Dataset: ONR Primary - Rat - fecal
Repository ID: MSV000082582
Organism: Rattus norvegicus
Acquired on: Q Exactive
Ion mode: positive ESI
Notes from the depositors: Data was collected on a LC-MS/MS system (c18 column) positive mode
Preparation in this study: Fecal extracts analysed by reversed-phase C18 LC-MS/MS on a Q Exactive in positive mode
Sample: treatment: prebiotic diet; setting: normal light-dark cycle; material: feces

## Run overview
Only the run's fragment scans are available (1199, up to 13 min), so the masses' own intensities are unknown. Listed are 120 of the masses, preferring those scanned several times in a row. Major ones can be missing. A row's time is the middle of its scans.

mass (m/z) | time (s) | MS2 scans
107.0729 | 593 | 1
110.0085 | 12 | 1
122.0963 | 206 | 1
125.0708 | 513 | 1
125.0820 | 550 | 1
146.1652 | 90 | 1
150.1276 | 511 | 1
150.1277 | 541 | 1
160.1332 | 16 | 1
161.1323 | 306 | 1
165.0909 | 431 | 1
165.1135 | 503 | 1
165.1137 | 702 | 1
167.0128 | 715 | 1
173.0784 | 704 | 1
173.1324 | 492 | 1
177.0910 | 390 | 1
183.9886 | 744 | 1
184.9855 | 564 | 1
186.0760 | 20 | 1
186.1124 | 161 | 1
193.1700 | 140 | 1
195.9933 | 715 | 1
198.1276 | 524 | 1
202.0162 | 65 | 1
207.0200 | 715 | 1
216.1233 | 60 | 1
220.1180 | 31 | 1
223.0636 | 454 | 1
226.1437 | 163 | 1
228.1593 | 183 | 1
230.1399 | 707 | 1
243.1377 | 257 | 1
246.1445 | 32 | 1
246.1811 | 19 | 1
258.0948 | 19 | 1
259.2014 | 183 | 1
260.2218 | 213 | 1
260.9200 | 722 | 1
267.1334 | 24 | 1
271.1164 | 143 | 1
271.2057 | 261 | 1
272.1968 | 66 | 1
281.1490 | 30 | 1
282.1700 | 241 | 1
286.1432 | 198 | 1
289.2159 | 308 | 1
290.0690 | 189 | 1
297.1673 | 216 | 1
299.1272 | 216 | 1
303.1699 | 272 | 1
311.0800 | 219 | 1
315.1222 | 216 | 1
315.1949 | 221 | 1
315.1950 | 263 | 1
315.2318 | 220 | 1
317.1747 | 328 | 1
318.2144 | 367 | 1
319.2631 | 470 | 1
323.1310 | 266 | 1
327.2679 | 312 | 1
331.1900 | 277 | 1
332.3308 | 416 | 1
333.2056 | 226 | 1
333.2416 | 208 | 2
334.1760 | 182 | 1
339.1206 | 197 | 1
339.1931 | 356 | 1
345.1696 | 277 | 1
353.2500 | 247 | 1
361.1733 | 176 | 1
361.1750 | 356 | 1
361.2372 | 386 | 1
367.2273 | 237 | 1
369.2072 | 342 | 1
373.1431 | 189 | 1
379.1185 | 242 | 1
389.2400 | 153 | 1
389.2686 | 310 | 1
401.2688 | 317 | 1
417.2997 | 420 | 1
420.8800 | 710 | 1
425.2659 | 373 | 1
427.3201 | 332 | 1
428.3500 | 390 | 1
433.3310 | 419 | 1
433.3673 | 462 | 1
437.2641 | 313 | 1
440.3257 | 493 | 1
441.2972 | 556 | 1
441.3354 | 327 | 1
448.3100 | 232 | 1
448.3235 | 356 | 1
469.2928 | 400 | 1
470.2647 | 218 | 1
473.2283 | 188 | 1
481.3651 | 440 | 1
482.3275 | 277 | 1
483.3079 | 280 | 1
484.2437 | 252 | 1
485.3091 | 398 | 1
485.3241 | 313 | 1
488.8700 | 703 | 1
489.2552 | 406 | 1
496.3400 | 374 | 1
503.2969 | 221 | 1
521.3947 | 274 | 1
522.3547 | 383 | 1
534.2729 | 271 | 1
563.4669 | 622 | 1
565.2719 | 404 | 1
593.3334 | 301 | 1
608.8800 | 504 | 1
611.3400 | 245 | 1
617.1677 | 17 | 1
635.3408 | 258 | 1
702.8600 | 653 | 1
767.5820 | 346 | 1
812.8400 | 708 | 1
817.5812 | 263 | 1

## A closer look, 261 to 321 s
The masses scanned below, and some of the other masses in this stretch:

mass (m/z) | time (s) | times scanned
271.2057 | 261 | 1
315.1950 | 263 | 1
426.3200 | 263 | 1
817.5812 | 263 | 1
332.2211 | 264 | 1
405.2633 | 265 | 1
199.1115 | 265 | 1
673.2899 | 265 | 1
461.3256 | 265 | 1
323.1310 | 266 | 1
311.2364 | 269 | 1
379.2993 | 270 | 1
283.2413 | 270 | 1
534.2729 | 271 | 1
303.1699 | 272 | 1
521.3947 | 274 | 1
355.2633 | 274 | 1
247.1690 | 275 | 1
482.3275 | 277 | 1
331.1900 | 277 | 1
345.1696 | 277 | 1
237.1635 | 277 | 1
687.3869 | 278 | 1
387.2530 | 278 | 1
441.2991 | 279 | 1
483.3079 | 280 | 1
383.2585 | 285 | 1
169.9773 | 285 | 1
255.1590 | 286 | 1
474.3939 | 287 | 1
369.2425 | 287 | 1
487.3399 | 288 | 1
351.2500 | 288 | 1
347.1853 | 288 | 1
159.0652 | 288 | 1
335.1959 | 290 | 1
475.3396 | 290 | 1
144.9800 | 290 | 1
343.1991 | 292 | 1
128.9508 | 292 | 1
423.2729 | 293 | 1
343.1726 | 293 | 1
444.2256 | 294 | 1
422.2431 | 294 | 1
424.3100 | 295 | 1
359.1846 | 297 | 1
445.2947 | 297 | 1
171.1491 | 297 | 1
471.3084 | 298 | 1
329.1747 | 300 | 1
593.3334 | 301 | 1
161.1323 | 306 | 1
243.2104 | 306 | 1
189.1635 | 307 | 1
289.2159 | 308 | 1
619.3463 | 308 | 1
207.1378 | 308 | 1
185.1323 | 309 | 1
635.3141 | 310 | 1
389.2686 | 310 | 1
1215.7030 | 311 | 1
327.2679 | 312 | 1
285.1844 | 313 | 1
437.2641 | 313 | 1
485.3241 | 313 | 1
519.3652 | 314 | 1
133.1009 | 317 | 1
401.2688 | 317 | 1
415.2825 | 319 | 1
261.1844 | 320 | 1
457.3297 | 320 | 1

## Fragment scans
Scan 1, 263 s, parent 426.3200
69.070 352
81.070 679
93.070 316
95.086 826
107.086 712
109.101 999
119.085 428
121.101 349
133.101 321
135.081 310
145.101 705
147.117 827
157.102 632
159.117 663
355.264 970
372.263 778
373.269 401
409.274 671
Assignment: Likely formula C24H40O5 ([M+NH4]+, ion C24H44NO5+). (p = 0.89).
Annotated peaks: 355.264 = C24H35O2+ | 159.117 = C12H15+ | 157.102 = C12H13+ | 147.117 = C11H15+ | 145.101 = C11H13+ | 135.081 = C9H11O+ | 133.101 = C10H13+ | 121.101 = C9H13+ | 119.085 = C9H11+ | 109.101 = C8H13+ | 107.086 = C8H11+ | 95.086 = C7H11+ | 93.070 = C7H9+ | 81.070 = C6H9+ | 69.070 = C5H9+

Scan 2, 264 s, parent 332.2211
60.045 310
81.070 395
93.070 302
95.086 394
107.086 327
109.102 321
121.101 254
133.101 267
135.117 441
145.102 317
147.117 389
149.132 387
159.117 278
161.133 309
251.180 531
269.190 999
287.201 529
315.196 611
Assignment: The ion is C20H30NO3+. (p = 0.93).
Annotated peaks: 315.196 = C20H27O3+ | 287.201 = C19H27O2+ | 269.190 = C19H25O+ | 251.180 = C19H23+ | 161.133 = C12H17+ | 159.117 = C12H15+ | 149.132 = C11H17+ | 147.117 = C11H15+ | 145.102 = C11H13+ | 135.117 = C10H15+ | 133.101 = C10H13+ | 121.101 = C9H13+ | 109.102 = C8H13+ | 107.086 = C8H11+ | 95.086 = C7H11+ | 93.070 = C7H9+ | 81.070 = C6H9+

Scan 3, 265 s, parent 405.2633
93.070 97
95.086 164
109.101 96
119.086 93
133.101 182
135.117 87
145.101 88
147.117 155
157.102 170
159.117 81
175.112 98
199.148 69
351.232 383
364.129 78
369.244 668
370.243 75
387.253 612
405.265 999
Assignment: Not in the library, but it fragments like Digitoxigenin (CC12CCC(O)CC1CCC1C2CCC2(C)C(C3=CC(=O)OC3)CCC12O) offset by +30.0106 = +CH2O. Formula C24H36O5, [M+H]+. The formula is firmer than the structure.
Annotated peaks: 405.265 = precursor | 387.253 = C24H35O4+ | 369.244 = C24H33O3+ | 351.232 = C24H31O2+ | 199.148 = C15H19+ | 175.112 = C12H15O+ | 159.117 = C12H15+ | 157.102 = C12H13+ | 147.117 = C11H15+ | 145.101 = C11H13+ | 135.117 = C10H15+ | 133.101 = C10H13+ | 119.086 = C9H11+ | 109.101 = C8H13+ | 95.086 = C7H11+ | 93.070 = C7H9+

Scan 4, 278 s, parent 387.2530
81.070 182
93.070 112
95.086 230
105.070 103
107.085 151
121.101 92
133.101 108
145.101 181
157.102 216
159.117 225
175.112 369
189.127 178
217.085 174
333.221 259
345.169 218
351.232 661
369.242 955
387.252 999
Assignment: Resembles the [M+H]+ spectrum of a known compound (CC(CCC(=O)O)C1CCC2C3C(=O)CC4CC(=O)CCC4(C)C3CCC12C, m/z 389.2686); the precursor differs by -H2. That gives C24H34O4 ([M+H]+). The link is tentative.
Annotated peaks: 387.252 = precursor | 369.242 = C24H33O3+ | 351.232 = C24H31O2+ | 333.221 = C24H29O+ | 189.127 = C13H17O+ | 175.112 = C12H15O+ | 159.117 = C12H15+ | 157.102 = C12H13+ | 145.101 = C11H13+ | 133.101 = C10H13+ | 121.101 = C9H13+ | 107.085 = C8H11+ | 105.070 = C8H9+ | 95.086 = C7H11+ | 93.070 = C7H9+ | 81.070 = C6H9+

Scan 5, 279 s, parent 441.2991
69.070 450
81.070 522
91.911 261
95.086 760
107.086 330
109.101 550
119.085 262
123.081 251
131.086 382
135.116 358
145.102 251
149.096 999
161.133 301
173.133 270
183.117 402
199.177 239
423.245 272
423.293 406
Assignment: Tentative composition C28H41O4+. (p = 0.87).
Annotated peaks: 183.117 = C14H15+ | 173.133 = C13H17+ | 161.133 = C12H17+ | 149.096 = C10H13O+ | 145.102 = C11H13+ | 135.116 = C10H15+ | 131.086 = C10H11+ | 123.081 = C8H11O+ | 119.085 = C9H11+ | 109.101 = C8H13+ | 107.086 = C8H11+ | 95.086 = C7H11+ | 81.070 = C6H9+ | 69.070 = C5H9+

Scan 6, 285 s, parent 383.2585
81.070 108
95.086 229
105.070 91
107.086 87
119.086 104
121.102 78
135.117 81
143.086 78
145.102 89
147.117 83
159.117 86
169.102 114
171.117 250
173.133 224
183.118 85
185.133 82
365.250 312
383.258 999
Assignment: The ion is C25H35O3+. (p = 0.97).
Annotated peaks: 383.258 = precursor | 185.133 = C14H17+ | 183.118 = C14H15+ | 173.133 = C13H17+ | 171.117 = C13H15+ | 169.102 = C13H13+ | 159.117 = C12H15+ | 147.117 = C11H15+ | 145.102 = C11H13+ | 143.086 = C11H11+ | 135.117 = C10H15+ | 121.102 = C9H13+ | 119.086 = C9H11+ | 107.086 = C8H11+ | 105.070 = C8H9+ | 95.086 = C7H11+ | 81.070 = C6H9+

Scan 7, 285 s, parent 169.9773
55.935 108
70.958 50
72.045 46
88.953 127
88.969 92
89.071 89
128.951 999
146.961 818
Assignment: Reads as inorganic or metal-containing ion. (p = 0.80)

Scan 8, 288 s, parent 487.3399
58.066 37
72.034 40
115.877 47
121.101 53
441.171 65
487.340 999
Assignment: Tentative composition C30H47O5+. A better scan would help confirm this.

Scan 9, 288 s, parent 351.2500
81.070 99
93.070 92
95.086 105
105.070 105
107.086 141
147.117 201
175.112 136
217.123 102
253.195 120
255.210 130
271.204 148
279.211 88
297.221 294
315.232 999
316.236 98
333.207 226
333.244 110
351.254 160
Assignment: By mass alone: 147.117 C11H15+, 107.086 C8H11+, 105.070 C8H9+, 95.086 C7H11+, 93.070 C7H9+, 81.070 C6H9+.

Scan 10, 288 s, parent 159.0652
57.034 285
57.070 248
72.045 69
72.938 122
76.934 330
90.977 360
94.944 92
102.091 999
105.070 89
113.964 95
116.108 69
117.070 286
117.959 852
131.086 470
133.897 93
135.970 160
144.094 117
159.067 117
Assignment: Tentative composition C7H11O4+. This spectrum alone may not be enough to confirm it.

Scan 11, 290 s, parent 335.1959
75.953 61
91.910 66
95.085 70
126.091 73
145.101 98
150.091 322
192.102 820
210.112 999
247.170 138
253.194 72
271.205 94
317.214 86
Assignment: Tentative composition C18H27N2O4+. (p = 0.50).
Annotated peaks: 247.170 = C16H23O2+ | 210.112 = C11H16NO3+ | 192.102 = C11H14NO2+ | 150.091 = C9H12NO+ | 145.101 = C11H13+ | 126.091 = C7H12NO+ | 95.085 = C7H11+

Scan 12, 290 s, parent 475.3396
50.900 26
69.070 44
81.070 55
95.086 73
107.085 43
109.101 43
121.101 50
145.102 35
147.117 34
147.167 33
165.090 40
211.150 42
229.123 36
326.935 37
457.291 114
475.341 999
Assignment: Tentative composition C29H47O5+. A better scan would help confirm this. (p = 0.61).
Annotated peaks: 475.341 = precursor | 229.123 = C15H17O2+ | 165.090 = C10H13O2+ | 147.117 = C11H15+ | 145.102 = C11H13+ | 121.101 = C9H13+ | 109.101 = C8H13+ | 107.085 = C8H11+ | 95.086 = C7H11+ | 81.070 = C6H9+ | 69.070 = C5H9+

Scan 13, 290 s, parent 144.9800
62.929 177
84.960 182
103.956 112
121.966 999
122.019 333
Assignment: Reads as inorganic or metal-containing ion. (p = 0.80)

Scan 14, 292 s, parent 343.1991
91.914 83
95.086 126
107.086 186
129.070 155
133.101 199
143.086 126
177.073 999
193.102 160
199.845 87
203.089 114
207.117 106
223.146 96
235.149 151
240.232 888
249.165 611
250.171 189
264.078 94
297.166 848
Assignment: By mass alone: 143.086 C11H11+, 133.101 C10H13+, 129.070 C10H9+, 107.086 C8H11+, 95.086 C7H11+.

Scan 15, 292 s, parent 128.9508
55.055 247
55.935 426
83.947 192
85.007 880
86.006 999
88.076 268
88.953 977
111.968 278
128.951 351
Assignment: Likely iron adduct ion: FeC2H3NO2+. A better scan would help confirm this. (p = 0.95)

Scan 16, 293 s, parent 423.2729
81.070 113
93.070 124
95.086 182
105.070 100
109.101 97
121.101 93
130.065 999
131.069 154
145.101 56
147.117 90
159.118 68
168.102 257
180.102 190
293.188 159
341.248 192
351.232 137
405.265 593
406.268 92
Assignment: Tentative composition C24H39O6+. A better scan would help confirm this. Some main peaks are unassigned, so the spectrum may be mixed.

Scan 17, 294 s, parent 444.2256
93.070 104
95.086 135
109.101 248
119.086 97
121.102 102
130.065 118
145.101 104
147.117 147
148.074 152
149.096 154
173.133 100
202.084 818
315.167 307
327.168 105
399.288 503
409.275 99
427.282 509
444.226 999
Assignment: Tentative composition C25H31N3NaO3+. A better scan would help confirm this. (p = 0.87).
Annotated peaks: 444.226 = precursor | 327.168 = C17H24N2NaO3+ | 315.167 = C16H24N2NaO3+ | 202.084 = C10H13NNaO2+ | 173.133 = C13H17+ | 149.096 = C10H13O+ | 148.074 = C7H11NNaO+ | 147.117 = C11H15+ | 145.101 = C11H13+ | 130.065 = C9H8N+ | 121.102 = C9H13+ | 119.086 = C9H11+ | 109.101 = C8H13+ | 95.086 = C7H11+ | 93.070 = C7H9+

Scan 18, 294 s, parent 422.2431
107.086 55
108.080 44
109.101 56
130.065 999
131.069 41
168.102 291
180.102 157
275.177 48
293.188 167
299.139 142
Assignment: Likely formula C25H31N3O3 ([M+H]+, ion C25H32N3O3+). (p = 0.88).
Annotated peaks: 299.139 = C17H19N2O3+ | 180.102 = C10H14NO2+ | 168.102 = C9H14NO2+ | 130.065 = C9H8N+ | 109.101 = C8H13+ | 108.080 = C7H10N+ | 107.086 = C8H11+

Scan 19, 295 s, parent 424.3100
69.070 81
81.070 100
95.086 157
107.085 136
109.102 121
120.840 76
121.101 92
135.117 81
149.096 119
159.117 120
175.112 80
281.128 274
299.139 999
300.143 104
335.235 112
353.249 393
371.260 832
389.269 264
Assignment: By mass alone: 159.117 C12H15+, 149.096 C10H13O+, 135.117 C10H15+, 121.101 C9H13+, 109.102 C8H13+, 107.085 C8H11+, 95.086 C7H11+, 81.070 C6H9+, 69.070 C5H9+.

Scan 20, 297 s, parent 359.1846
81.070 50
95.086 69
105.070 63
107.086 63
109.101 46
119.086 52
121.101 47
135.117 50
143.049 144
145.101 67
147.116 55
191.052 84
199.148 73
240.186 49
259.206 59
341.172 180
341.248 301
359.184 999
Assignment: Tentative composition C21H27O5+. A better scan would help confirm this. (p = 0.90).
Annotated peaks: 359.184 = precursor | 259.206 = C18H27O+ | 199.148 = C15H19+ | 147.116 = C11H15+ | 145.101 = C11H13+ | 143.049 = C10H7O+ | 135.117 = C10H15+ | 121.101 = C9H13+ | 119.086 = C9H11+ | 109.101 = C8H13+ | 107.086 = C8H11+ | 105.070 = C8H9+ | 95.086 = C7H11+ | 81.070 = C6H9+
Structure candidates for C21H26O5 [M+H]+, most likely first: 0.12 Malabaricone C, O=C(CCCCCCCCc1ccc(O)c(O)c1)c1c(O)cccc1O | 0.88 none of these

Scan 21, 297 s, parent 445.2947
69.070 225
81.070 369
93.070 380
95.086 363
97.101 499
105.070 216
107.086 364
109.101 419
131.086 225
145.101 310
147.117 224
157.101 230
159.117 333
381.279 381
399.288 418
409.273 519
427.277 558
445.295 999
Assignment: Tentative composition C27H41O5+. A better scan would help confirm this. (p = 0.87).
Annotated peaks: 445.295 = precursor | 409.273 = C27H37O3+ | 399.288 = C26H39O3+ | 381.279 = C26H37O2+ | 159.117 = C12H15+ | 157.101 = C12H13+ | 147.117 = C11H15+ | 145.101 = C11H13+ | 131.086 = C10H11+ | 109.101 = C8H13+ | 107.086 = C8H11+ | 105.070 = C8H9+ | 97.101 = C7H13+ | 95.086 = C7H11+ | 93.070 = C7H9+ | 81.070 = C6H9+ | 69.070 = C5H9+
Structure candidates for C27H40O5 [M+H]+, most likely first: 0.08 Asperginol B, C=C1CCC2C3(C)CCC(O)C(C)(C)OC3CCC2(C)C1Cc1c(O)c(C)c(C)oc1=O | 0.06 13-epi-higginsianin C, C=C1CCC2C3(C)CCC(C(C)(C)O)OC3CCC2(C)C1Cc1c(O)c(C)c(C)oc1=O | 0.06 Subglutinol D, C=C1CCC2C3(C)CC(CC(C)CO)OC3CCC2(C)C1Cc1c(O)c(C)c(C)oc1=O | 0.80 none of these

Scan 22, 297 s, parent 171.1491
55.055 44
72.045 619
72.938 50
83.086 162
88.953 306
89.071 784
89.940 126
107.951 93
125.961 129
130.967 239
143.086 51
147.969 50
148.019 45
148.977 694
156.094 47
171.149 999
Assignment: The ion is C9H19N2O+.

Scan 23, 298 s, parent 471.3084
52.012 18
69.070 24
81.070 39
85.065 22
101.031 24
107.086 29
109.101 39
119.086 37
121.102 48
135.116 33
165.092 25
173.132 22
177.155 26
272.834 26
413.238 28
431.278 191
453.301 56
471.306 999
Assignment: Likely formula C27H44O5 ([M+Na]+, ion C27H44NaO5+). A better scan would help confirm this. (p = 0.81).
Annotated peaks: 471.306 = precursor | 173.132 = C13H17+ | 165.092 = C10H13O2+ | 135.116 = C10H15+ | 121.102 = C9H13+ | 119.086 = C9H11+ | 109.101 = C8H13+ | 107.086 = C8H11+ | 85.065 = C5H9O+ | 81.070 = C6H9+ | 69.070 = C5H9+

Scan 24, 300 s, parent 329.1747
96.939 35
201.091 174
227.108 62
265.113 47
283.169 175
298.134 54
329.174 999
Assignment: The ion is C20H25O4+. A better scan would help confirm this. (p = 0.97).
Annotated peaks: 329.174 = precursor | 283.169 = C19H23O2+ | 201.091 = C13H13O2+
Structure candidates for C20H24O4 [M+H]+, most likely first: 0.10 CC12CCC3c4cc(C=O)c(O)cc4CCC3C1CCC2OC=O | 0.90 none of these

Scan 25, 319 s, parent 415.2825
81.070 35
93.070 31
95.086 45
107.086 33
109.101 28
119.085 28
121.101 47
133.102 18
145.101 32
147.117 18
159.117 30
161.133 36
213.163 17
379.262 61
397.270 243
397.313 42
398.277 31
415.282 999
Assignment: The ion is C24H40NaO4+. (p = 0.98). Class: Steroids and steroid derivatives.
Annotated peaks: 415.282 = precursor | 397.270 = C24H38NaO3+ | 213.163 = C16H21+ | 161.133 = C12H17+ | 159.117 = C12H15+ | 147.117 = C11H15+ | 145.101 = C11H13+ | 133.102 = C10H13+ | 121.101 = C9H13+ | 119.085 = C9H11+ | 109.101 = C8H13+ | 107.086 = C8H11+ | 95.086 = C7H11+ | 93.070 = C7H9+ | 81.070 = C6H9+

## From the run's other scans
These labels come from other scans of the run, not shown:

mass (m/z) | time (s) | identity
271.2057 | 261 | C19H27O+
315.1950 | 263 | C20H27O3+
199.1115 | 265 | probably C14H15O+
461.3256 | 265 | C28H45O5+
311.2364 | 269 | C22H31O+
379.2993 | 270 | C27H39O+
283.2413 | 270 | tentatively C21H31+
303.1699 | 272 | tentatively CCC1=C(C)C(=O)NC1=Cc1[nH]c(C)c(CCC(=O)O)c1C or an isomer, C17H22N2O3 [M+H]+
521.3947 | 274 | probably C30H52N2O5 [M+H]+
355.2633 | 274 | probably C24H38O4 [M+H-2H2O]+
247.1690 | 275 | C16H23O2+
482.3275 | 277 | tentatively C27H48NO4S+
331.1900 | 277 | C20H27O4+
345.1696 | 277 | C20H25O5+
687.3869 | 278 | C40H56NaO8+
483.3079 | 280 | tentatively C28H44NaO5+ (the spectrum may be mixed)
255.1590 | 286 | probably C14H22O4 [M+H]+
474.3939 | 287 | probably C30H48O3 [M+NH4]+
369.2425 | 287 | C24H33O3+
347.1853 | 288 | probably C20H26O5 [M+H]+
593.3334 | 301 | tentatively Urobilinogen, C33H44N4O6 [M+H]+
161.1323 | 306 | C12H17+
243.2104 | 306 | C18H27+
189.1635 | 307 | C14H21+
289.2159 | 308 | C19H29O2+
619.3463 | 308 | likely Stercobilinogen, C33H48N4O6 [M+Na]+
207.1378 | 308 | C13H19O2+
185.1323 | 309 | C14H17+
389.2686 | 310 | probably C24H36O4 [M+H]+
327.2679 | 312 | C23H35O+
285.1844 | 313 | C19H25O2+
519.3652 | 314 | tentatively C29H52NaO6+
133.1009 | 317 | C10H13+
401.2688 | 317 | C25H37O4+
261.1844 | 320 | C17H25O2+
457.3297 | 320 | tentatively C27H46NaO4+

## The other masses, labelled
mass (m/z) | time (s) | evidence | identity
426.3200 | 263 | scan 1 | probably C24H40O5 [M+NH4]+
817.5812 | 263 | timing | probably [2M+H]+ of the molecule that gives 426.3200 (C24H40O5)
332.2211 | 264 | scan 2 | C20H30NO3+
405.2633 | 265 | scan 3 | probably C24H36O5 [M+H]+
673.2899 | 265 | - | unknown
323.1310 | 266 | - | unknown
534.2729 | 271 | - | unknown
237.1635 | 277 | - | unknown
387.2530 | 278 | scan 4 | probably C24H34O4 [M+H]+
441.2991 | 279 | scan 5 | tentatively C28H41O4+
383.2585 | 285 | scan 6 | C25H35O3+
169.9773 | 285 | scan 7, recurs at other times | probably an inorganic or metal-containing ion (perhaps background, or a peak's tail)
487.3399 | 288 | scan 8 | tentatively C30H47O5+
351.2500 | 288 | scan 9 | unknown
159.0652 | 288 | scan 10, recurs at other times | tentatively C7H11O4+ (perhaps background, or a peak's tail)
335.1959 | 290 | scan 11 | tentatively C18H27N2O4+
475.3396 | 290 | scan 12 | tentatively C29H47O5+
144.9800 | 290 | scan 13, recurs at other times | probably an inorganic or metal-containing ion (perhaps background, or a peak's tail)
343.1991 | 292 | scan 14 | unknown
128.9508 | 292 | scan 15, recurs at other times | probably an iron adduct ion (perhaps background, or a peak's tail)
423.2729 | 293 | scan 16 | tentatively C24H39O6+ (the spectrum may be mixed)
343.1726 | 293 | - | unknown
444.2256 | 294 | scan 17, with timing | probably [M+Na]+ of the molecule that gives 422.2431 (C25H31N3O3)
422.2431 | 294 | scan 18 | probably C25H31N3O3 [M+H]+
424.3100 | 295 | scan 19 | unknown
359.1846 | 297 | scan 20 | tentatively C21H27O5+
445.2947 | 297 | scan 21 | tentatively C27H41O5+
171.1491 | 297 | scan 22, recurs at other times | probably C9H19N2O+ (perhaps background, or a peak's tail)
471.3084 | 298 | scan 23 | probably C27H44O5 [M+Na]+
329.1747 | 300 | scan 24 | probably C20H25O4+
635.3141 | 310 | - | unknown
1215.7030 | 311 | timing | probably [2M+Na]+ of the molecule that gives 619.3463 (likely Stercobilinogen)
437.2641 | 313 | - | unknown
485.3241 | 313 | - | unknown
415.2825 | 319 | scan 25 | C24H40NaO4+

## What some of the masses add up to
- At 263 s, 2 masses probably come from one molecule, C24H40O5: 426.3200 [M+NH4]+ and 817.5812 [2M+H]+.
- At 294 s, 2 masses probably come from one molecule, C25H31N3O3: 422.2431 [M+H]+ and 444.2256 [M+Na]+.
- At 308 s, 2 masses probably come from one molecule, likely Stercobilinogen (C33H48N4O6): 619.3463 [M+Na]+ and 1215.7030 [2M+Na]+.